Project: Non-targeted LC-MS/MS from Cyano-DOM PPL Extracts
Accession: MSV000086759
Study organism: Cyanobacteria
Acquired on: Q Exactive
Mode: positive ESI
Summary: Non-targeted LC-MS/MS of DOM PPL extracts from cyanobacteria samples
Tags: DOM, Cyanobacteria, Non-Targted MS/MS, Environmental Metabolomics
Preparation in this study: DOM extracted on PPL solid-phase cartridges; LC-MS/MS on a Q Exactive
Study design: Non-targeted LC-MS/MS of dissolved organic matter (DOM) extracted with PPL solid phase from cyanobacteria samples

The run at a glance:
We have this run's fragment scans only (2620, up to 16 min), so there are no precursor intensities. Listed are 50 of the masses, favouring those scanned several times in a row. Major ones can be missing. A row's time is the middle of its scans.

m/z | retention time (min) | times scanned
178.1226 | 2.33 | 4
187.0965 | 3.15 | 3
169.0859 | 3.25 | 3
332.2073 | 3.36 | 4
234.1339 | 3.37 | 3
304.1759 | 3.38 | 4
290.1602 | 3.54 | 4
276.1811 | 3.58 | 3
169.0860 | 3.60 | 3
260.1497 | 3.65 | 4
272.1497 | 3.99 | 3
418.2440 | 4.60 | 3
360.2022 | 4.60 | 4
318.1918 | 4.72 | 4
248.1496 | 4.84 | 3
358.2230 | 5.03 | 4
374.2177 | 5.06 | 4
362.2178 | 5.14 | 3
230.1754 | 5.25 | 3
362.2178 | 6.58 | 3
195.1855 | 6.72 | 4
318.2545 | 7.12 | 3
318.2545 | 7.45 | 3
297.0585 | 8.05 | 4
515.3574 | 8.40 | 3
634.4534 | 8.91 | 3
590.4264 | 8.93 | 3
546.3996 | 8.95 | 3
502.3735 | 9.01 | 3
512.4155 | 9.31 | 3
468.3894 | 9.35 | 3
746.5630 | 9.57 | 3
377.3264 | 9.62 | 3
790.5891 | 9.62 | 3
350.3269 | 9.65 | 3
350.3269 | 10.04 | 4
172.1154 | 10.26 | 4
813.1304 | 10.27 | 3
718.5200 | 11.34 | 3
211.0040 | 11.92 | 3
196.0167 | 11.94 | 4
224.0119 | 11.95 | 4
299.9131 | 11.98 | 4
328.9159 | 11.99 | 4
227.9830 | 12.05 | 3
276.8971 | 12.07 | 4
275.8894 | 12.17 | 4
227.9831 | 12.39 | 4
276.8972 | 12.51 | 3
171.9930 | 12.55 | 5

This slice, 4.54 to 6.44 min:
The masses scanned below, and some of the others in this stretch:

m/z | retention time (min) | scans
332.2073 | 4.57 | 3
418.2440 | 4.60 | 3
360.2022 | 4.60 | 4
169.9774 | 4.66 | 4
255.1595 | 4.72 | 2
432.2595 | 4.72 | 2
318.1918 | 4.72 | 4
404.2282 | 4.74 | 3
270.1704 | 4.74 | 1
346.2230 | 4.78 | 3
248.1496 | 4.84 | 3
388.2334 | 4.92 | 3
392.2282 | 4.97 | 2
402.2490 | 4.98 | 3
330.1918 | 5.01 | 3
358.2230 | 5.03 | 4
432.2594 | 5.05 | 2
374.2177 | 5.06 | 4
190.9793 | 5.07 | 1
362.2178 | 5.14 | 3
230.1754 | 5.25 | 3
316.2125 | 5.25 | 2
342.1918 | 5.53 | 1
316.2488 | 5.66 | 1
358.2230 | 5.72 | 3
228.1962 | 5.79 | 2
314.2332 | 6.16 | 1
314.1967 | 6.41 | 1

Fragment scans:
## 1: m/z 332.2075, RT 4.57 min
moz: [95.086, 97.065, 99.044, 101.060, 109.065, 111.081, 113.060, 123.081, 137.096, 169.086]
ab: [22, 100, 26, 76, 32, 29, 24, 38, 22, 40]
Tentative composition C16H30NO6+. A better scan would help confirm this.
Peak formulas, by exact mass: m/z 95.086 C7H11+; m/z 97.065 C6H9O+; m/z 99.044 C5H7O2+; m/z 101.060 C5H9O2+; m/z 109.065 C7H9O+; m/z 111.081 C7H11O+; m/z 113.060 C6H9O2+; m/z 123.081 C8H11O+; m/z 137.096 C9H13O+; m/z 169.086 C9H13O3+

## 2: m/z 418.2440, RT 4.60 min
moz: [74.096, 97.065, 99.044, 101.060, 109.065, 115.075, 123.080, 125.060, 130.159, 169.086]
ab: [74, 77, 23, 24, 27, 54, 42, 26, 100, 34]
Tentative composition C20H36NO8+.
Peak formulas, by exact mass: m/z 97.065 C6H9O+; m/z 99.044 C5H7O2+; m/z 101.060 C5H9O2+; m/z 109.065 C7H9O+; m/z 115.075 C6H11O2+; m/z 123.080 C8H11O+; m/z 125.060 C7H9O2+; m/z 169.086 C9H13O3+

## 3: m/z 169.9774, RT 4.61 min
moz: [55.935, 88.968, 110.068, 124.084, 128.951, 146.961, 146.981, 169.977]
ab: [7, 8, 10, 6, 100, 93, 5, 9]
Reads as inorganic or metal-containing ion.

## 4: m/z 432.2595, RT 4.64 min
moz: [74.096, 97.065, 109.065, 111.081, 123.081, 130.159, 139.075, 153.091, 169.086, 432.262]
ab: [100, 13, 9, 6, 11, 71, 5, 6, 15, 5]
Tentative composition C21H38NO8+.
Peak formulas, by exact mass: m/z 97.065 C6H9O+; m/z 109.065 C7H9O+; m/z 111.081 C7H11O+; m/z 123.081 C8H11O+; m/z 139.075 C8H11O2+; m/z 153.091 C9H13O2+; m/z 169.086 C9H13O3+; m/z 432.262 C21H38NO8+ precursor

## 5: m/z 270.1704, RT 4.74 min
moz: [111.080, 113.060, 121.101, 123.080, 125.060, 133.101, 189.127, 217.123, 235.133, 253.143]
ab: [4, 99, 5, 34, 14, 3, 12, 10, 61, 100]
Ion formula C14H24NO4+; adduct and structure open.
Peak formulas, by exact mass: m/z 113.060 C6H9O2+; m/z 121.101 C9H13+; m/z 123.080 C8H11O+; m/z 125.060 C7H9O2+; m/z 189.127 C13H17O+; m/z 217.123 C14H17O2+ (loss of 2 H2O + NH3); m/z 235.133 C14H19O3+ (loss of H2O + NH3); m/z 253.143 C14H21O4+ (loss of NH3)

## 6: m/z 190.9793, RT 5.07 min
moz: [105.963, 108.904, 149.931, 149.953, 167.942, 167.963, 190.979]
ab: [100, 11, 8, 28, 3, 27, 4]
Reads as inorganic or metal-containing ion.

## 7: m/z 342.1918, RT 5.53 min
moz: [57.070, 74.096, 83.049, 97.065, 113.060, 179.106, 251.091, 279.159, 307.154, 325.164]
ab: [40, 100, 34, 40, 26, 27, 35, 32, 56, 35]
Tentative composition C17H28NO6+.
Peak formulas, by exact mass: m/z 57.070 C4H9+; m/z 74.096 C4H12N+; m/z 83.049 C5H7O+; m/z 97.065 C6H9O+; m/z 113.060 C6H9O2+; m/z 179.106 C11H15O2+; m/z 279.159 C16H23O4+ (loss of CH5NO2); m/z 307.154 C17H23O5+ (loss of H2O + NH3); m/z 325.164 C17H25O6+ (loss of NH3)

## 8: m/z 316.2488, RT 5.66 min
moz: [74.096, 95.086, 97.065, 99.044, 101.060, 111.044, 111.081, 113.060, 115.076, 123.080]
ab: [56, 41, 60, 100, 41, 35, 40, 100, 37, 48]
Tentative composition C17H34NO4+.
Peak formulas, by exact mass: m/z 74.096 C4H12N+; m/z 95.086 C7H11+; m/z 97.065 C6H9O+; m/z 99.044 C5H7O2+; m/z 101.060 C5H9O2+; m/z 111.044 C6H7O2+; m/z 111.081 C7H11O+; m/z 113.060 C6H9O2+; m/z 115.076 C6H11O2+; m/z 123.080 C8H11O+

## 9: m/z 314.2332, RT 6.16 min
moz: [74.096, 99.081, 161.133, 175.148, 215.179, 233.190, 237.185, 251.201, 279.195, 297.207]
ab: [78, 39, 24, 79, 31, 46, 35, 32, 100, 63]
Ion formula C17H32NO4+; adduct and structure open.
Peak formulas, by exact mass: m/z 99.081 C6H11O+; m/z 161.133 C12H17+; m/z 215.179 C16H23+; m/z 233.190 C16H25O+; m/z 237.185 C15H25O2+ (loss of C2H7NO2); m/z 251.201 C16H27O2+ (loss of CH5NO2); m/z 279.195 C17H27O3+ (loss of H2O + NH3); m/z 297.207 C17H29O4+ (loss of NH3)

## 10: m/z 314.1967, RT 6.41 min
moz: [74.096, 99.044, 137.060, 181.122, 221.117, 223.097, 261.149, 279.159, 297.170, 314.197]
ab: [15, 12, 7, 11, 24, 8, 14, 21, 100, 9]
Ion C16H28NO5+, likely [M+NH4]+ of C16H24O5; structure open.
Chance of each structure for C16H24O5 [M+NH4]+: CC1CCC2C(C)C(=O)OC3OC4(C)CCC1C32COO4: 0.10; CCC1CC2CC(=O)OC3OC4(C)CCC(C1C)C23OO4: 0.06; CC1CC2C(C)C(=O)OC3OC4(C)CCC(C1C)C32OO4: 0.04; not listed: 0.80
Peak formulas, by exact mass: m/z 99.044 C5H7O2+; m/z 137.060 C8H9O2+; m/z 181.122 C11H17O2+; m/z 221.117 C13H17O3+; m/z 261.149 C16H21O3+ (loss of 2 H2O + NH3); m/z 279.159 C16H23O4+ (loss of H2O + NH3); m/z 297.170 C16H25O5+ (loss of NH3); m/z 314.197 C16H28NO5+ precursor

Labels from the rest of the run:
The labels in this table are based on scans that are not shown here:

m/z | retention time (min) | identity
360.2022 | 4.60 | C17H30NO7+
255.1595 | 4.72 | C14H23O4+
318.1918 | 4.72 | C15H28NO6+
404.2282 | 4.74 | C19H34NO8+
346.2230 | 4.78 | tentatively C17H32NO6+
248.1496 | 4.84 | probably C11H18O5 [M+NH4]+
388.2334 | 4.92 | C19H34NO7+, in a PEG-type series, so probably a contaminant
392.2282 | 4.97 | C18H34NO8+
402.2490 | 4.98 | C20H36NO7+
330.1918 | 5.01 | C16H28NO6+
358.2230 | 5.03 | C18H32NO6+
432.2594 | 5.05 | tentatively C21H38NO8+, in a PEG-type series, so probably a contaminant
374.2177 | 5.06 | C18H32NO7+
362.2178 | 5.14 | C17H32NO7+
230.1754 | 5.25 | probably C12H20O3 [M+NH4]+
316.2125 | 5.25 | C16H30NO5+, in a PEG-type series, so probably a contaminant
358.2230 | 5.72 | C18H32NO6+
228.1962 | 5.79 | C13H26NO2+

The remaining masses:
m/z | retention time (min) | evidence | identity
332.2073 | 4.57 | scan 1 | tentatively C16H30NO6+
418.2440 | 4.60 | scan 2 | tentatively C20H36NO8+
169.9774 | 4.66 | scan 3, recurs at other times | probably an inorganic or metal-containing ion (perhaps background, or a peak's tail)
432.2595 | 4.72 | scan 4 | tentatively C21H38NO8+, in a PEG-type series, so probably a contaminant
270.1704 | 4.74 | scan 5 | C14H24NO4+
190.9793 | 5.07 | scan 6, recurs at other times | probably an inorganic or metal-containing ion (perhaps background, or a peak's tail)
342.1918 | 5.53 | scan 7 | tentatively C17H28NO6+
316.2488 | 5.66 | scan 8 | tentatively C17H34NO4+
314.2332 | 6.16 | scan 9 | C17H32NO4+
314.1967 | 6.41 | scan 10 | probably C16H24O5 [M+NH4]+